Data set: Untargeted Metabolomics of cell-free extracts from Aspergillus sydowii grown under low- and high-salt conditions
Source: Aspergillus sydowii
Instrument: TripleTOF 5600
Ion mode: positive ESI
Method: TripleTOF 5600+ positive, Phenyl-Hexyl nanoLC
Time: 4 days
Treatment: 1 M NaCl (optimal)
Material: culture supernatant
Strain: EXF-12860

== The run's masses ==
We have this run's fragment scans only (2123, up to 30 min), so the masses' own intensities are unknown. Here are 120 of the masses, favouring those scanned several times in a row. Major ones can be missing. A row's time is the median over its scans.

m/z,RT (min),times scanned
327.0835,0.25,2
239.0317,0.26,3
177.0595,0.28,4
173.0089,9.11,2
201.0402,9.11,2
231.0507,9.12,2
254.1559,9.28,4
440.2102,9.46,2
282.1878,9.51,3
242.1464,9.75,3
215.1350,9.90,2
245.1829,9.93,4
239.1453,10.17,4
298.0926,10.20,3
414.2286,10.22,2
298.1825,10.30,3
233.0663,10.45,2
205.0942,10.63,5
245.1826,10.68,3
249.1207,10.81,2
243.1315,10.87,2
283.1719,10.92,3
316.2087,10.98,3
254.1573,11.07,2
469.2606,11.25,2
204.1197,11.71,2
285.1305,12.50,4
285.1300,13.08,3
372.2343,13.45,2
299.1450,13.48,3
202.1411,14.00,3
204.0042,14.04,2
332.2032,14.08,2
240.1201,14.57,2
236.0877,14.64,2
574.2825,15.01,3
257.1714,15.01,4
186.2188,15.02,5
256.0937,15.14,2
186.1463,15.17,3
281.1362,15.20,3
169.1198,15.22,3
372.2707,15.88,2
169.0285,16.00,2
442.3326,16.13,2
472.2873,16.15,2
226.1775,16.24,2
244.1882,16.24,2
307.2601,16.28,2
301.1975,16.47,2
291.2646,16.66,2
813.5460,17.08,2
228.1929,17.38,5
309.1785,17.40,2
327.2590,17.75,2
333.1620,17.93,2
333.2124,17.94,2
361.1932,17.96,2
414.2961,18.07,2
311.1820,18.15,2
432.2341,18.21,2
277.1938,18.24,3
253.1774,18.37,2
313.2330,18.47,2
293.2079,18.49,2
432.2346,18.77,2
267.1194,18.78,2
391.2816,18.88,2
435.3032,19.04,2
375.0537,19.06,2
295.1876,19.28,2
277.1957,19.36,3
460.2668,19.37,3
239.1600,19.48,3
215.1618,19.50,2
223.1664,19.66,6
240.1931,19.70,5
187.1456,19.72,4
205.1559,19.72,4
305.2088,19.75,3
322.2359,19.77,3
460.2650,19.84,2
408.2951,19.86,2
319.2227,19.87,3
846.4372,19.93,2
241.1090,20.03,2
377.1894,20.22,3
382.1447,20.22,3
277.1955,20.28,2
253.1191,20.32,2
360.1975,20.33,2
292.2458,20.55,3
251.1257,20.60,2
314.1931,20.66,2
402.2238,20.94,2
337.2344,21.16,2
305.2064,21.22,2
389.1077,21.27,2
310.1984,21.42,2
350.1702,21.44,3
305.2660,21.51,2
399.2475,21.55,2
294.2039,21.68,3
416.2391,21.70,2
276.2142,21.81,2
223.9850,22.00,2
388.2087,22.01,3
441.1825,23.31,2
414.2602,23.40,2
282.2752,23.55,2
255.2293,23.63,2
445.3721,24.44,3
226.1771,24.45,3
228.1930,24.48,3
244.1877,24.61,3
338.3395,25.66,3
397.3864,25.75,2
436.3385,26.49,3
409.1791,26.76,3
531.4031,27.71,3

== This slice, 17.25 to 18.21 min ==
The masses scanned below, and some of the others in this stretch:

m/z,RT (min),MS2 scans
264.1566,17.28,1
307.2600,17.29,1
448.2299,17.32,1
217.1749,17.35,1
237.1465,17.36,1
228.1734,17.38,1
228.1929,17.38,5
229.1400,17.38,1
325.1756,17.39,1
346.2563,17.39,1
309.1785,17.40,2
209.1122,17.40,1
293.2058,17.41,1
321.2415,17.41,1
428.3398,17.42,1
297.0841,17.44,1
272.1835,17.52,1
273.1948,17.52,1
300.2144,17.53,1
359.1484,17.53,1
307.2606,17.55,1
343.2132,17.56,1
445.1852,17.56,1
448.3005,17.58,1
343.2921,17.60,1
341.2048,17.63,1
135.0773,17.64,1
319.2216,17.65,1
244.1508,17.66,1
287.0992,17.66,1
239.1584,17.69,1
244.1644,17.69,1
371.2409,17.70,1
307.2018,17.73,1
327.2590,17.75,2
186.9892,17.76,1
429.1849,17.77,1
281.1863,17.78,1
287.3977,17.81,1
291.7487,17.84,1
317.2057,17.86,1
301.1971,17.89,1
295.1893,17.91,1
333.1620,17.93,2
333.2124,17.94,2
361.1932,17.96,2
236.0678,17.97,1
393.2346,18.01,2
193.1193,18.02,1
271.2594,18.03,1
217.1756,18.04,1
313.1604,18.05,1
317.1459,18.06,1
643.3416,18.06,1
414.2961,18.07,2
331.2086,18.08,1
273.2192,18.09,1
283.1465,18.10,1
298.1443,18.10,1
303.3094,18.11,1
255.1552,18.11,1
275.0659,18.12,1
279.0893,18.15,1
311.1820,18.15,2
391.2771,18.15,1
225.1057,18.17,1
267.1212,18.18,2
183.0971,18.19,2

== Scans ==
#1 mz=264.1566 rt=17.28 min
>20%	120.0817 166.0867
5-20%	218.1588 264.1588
[M+H]+ of C15H21NO3; best candidate, uncertain: Phe-C6:0, CCCCCC(=O)NC(Cc1ccccc1)C(=O)O. Estimated probability 0.65. Likely class: Carboxylic acids and derivatives.
Possible structures for C15H21NO3 [M+H]+ (probability): Phe-C6:0, CCCCCC(=O)NC(Cc1ccccc1)C(=O)O, p=65%; 2-(4-methylpentanoylamino)-3-phenylpropanoic acid, CC(C)CCC(=O)NC(Cc1ccccc1)C(=O)O, p=7%; none of these, p=28%
Fragment ions: m/z 264.1588 precursor; m/z 166.0867 C9H12NO2+ (loss of C6H10O); m/z 120.0817 C8H10N+

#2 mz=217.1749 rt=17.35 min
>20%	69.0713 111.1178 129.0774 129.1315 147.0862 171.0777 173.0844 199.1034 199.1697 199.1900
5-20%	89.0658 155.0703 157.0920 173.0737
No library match. No formula scored well. Fragments with one fitting formula: 111.1178 C8H15+, 69.0713 C5H9+.

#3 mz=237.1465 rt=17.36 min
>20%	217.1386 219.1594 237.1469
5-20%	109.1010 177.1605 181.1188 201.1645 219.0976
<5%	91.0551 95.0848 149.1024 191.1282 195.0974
Tentative composition C14H21O3+. This spectrum alone may not be enough to confirm it. Some main peaks are unassigned, so the spectrum may be mixed.

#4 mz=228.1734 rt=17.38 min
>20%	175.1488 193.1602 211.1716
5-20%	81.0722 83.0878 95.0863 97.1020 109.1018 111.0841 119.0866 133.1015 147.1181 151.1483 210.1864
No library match. No formula scored well. Fragments with one fitting formula: 109.1018 C8H13+, 97.1020 C7H13+, 95.0863 C7H11+.

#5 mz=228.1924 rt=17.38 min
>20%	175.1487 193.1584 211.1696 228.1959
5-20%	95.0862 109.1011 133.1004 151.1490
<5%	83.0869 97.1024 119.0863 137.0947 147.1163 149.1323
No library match. No formula scored well.

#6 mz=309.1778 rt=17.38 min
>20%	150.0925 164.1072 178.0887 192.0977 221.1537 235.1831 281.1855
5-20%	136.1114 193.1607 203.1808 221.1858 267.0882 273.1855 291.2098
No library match. No formula scored well. Neutral losses: CO to 281.1855.

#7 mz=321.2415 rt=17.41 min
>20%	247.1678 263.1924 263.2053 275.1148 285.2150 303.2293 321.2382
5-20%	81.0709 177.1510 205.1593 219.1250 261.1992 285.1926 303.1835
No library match. No formula scored well. Neutral losses: H2O to 303.2293. Fragments with one fitting formula: 81.0709 C6H9+.

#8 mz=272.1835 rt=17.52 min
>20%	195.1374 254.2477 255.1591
Ion C14H26NO4+, likely [M+NH4]+ of C14H22O4; structure open. Estimated probability 0.97.
Fragment ions: m/z 255.1591 C14H23O4+ (loss of NH3); m/z 195.1374 C12H19O2+ (loss of C2H7NO2)

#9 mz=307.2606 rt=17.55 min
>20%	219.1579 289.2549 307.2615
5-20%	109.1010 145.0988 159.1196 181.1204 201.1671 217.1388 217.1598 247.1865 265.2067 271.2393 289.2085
Tentative composition C20H35O2+.

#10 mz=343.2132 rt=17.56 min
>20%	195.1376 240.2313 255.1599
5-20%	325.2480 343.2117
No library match. Formula candidates: C17H32N2O3P+ 0.19.

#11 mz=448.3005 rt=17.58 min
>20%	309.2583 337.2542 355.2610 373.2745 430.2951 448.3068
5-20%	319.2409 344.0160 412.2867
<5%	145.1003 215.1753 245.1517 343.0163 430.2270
Ion C26H42NO5+, likely [M+H]+ of C26H41NO5; structure open. Estimated probability 0.89.
Possible structures for C26H41NO5 [M+H]+ (probability): CC(CCC(=O)NCC(=O)O)C1CCC2C3CCC4CC(O)CCC4(C)C3CC(=O)C12C (in silico), p=16%; none of these, p=84%
Fragment ions: m/z 448.3068 precursor; m/z 430.2951 C26H40NO4+ (loss of H2O); m/z 412.2867 C26H38NO3+ (loss of 2 H2O); m/z 373.2745 C24H37O3+ (loss of C2H5NO2); m/z 355.2610 C24H35O2+ (loss of C2H7NO3); m/z 337.2542 C24H33O+; m/z 319.2409 C24H31+; m/z 309.2583 C23H33+; m/z 245.1517 C16H21O2+; m/z 145.1003 C11H13+

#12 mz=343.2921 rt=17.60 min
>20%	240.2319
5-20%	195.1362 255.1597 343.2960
Tentative composition C19H39N2O3+. Estimated probability 0.81.
Fragment ions: m/z 343.2960 precursor; m/z 240.2319 C15H30NO+

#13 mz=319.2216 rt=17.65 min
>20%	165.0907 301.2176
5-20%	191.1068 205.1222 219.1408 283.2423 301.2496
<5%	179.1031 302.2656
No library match. Formula candidates: C15H31N2O5+ 0.09.

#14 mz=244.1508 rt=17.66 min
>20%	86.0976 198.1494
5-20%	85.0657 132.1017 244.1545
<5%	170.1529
Ion formula C12H22NO4+; adduct and structure open. Estimated probability 1.00.
Fragment ions: m/z 244.1545 precursor; m/z 198.1494 C11H20NO2+ (loss of CH2O2); m/z 170.1529 C10H20NO+ (loss of C2H2O3); m/z 132.1017 C6H14NO2+; m/z 86.0976 C5H12N+; m/z 85.0657 C5H9O+

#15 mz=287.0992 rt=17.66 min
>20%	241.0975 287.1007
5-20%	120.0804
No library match. Formula candidates: C15H15N2O4+ 0.34.

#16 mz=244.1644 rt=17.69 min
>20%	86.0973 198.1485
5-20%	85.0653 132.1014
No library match. Formula candidates: C11H22N3O3+ 0.58. The first would be C11H21N3O3 as [M+H]+. Assuming C11H22N3O3+: fragment formulas: 132.1014 C6H14NO2+, 86.0973 C5H12N+, 85.0653 C5H9O+.

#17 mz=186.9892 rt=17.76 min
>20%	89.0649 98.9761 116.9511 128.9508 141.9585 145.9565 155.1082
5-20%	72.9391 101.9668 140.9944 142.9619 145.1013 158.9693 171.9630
Reads as inorganic or metal-containing ion. Estimated probability 0.80.

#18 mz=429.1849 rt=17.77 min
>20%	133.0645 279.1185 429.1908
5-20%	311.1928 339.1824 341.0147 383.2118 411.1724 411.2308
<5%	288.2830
Tentative composition C24H29O7+. This ion alone may not settle the call. Estimated probability 0.65.
Fragment ions: m/z 429.1908 precursor; m/z 279.1185 C22H15+; m/z 133.0645 C9H9O+

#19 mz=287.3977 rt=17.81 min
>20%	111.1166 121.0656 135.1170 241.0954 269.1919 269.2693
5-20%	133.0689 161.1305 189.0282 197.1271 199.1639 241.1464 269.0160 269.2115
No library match. No formula scored well.

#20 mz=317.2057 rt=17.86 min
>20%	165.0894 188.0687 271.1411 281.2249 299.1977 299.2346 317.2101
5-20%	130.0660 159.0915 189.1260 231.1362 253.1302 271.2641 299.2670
Tentative composition C18H30NaO3+. This ion alone may not settle the call.

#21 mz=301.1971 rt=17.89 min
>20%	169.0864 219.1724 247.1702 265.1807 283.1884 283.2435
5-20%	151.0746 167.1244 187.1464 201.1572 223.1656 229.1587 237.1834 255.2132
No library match. Formula candidates: C16H29O5+ 0.79. The first would be C16H28O5 as [M+H]+. Assuming C16H29O5+: assigned product ions: 283.1884 C16H27O4+, 265.1807 C16H25O3+, 247.1702 C16H23O2+, 237.1834 C15H25O2+, 229.1587 C16H21O+, 219.1724 C15H23O+, 187.1464 C14H19+, 169.0864 C9H13O3+, 151.0746 C9H11O2+. Neutral losses: H2O to 283.1884.

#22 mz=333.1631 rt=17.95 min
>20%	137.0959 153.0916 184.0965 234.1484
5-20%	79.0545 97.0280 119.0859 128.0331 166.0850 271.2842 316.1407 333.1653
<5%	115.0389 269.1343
Tentative composition C14H25N2O7+. This ion alone may not settle the call. Estimated probability 0.68.
Fragment ions: m/z 333.1653 precursor; m/z 316.1407 C14H22NO7+ (loss of NH3); m/z 269.1343 C9H21N2O7+ (loss of C5H4); m/z 184.0965 C9H14NO3+; m/z 166.0850 C9H12NO2+; m/z 153.0916 C9H13O2+; m/z 137.0959 C9H13O+; m/z 128.0331 C5H6NO3+; m/z 119.0859 C9H11+; m/z 115.0389 C5H7O3+; m/z 97.0280 C5H5O2+; m/z 79.0545 C6H7+

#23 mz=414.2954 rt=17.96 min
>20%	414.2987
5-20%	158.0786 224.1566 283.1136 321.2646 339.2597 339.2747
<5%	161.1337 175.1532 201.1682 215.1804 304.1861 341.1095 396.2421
Ion formula C26H40NO3+; adduct and structure open. A better scan would help confirm this.

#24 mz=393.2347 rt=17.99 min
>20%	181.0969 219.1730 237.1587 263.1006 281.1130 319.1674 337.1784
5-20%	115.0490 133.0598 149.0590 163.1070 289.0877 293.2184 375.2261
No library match. Formula candidates: C21H33N2O5+ 0.19. Neutral losses: H2O to 375.2261. Fragments with one fitting formula: 115.0490 C4H7N2O2+.

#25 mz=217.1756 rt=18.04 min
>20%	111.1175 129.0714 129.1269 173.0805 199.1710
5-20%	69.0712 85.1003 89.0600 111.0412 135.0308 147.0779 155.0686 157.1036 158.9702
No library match. No formula scored well. Fragments with one fitting formula: 111.1175 C8H15+, 69.0712 C5H9+.

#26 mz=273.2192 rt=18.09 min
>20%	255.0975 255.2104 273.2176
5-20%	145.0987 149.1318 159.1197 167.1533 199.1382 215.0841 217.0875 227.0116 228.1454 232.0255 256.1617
Ion C19H29O+, likely [M+H]+ of C19H28O; structure open. Estimated probability 0.80. Likely class: Steroids and steroid derivatives.
Fragment ions: m/z 255.2104 C19H27+ (loss of H2O); m/z 149.1318 C11H17+

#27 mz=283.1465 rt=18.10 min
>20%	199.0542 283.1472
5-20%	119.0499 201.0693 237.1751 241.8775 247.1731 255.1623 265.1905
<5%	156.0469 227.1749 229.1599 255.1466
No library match. Formula candidates: C14H23N2O2S+ 0.37.

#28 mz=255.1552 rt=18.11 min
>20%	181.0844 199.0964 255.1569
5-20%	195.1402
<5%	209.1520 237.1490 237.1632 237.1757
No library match. Formula candidates: C12H24NaO4+ 0.08.

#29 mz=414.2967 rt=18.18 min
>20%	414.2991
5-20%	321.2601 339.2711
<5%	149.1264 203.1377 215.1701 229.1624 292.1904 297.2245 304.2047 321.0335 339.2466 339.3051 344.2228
Tentative composition C26H40NO3+. Estimated probability 0.79.
Fragment ions: m/z 414.2991 precursor; m/z 344.2228 C21H30NO3+ (loss of C5H10); m/z 339.3051 C25H39+ (loss of CHNO3); m/z 339.2711 C24H35O+ (loss of C2H5NO2); m/z 321.2601 C24H33+ (loss of C2H7NO3); m/z 297.2245 C21H29O+; m/z 292.1904 C17H26NO3+

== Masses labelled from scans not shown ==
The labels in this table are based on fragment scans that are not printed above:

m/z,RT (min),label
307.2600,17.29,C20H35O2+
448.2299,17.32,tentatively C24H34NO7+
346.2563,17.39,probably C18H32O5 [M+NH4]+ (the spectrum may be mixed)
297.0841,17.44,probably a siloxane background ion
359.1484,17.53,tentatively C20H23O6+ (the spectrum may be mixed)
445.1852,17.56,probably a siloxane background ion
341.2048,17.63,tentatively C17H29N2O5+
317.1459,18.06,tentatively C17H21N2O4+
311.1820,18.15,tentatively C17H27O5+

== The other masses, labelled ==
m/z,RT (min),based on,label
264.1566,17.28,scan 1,"tentatively Phe-C6:0, C15H21NO3 [M+H]+"
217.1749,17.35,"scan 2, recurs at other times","unlabelled (perhaps background, or a peak's tail)"
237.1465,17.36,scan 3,tentatively C14H21O3+ (the spectrum may be mixed)
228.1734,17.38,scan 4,unlabelled
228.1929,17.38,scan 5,unlabelled
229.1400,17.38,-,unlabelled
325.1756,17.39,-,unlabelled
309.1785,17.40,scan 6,unlabelled
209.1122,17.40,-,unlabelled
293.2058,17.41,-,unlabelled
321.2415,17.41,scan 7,unlabelled
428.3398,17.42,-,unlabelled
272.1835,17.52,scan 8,probably C14H22O4 [M+NH4]+
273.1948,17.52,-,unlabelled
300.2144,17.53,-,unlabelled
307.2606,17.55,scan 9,tentatively C20H35O2+
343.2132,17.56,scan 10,unlabelled
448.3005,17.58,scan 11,probably C26H41NO5 [M+H]+
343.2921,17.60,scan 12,tentatively C19H39N2O3+
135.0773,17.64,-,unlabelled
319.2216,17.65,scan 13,unlabelled
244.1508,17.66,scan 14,C12H22NO4+
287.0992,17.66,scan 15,unlabelled
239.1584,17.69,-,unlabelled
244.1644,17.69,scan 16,unlabelled
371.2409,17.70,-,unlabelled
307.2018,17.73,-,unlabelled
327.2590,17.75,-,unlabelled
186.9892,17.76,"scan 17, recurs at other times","probably an inorganic or metal-containing ion (perhaps background, or a peak's tail)"
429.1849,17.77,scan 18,tentatively C24H29O7+
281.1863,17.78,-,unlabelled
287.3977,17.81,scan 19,unlabelled
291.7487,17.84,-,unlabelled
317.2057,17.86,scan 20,tentatively C18H30NaO3+
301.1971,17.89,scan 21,unlabelled
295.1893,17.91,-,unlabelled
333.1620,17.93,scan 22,tentatively C14H25N2O7+
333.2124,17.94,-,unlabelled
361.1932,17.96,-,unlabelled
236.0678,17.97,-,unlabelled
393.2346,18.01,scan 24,unlabelled
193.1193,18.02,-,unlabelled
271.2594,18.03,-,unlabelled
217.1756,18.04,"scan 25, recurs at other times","unlabelled (perhaps background, or a peak's tail)"
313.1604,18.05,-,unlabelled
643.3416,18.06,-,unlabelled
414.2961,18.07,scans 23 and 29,probably C26H40NO3+
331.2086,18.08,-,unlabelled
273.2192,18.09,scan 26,probably C19H28O [M+H]+
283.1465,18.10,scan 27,unlabelled
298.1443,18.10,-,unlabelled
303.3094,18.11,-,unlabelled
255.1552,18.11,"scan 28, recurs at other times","unlabelled (perhaps background, or a peak's tail)"
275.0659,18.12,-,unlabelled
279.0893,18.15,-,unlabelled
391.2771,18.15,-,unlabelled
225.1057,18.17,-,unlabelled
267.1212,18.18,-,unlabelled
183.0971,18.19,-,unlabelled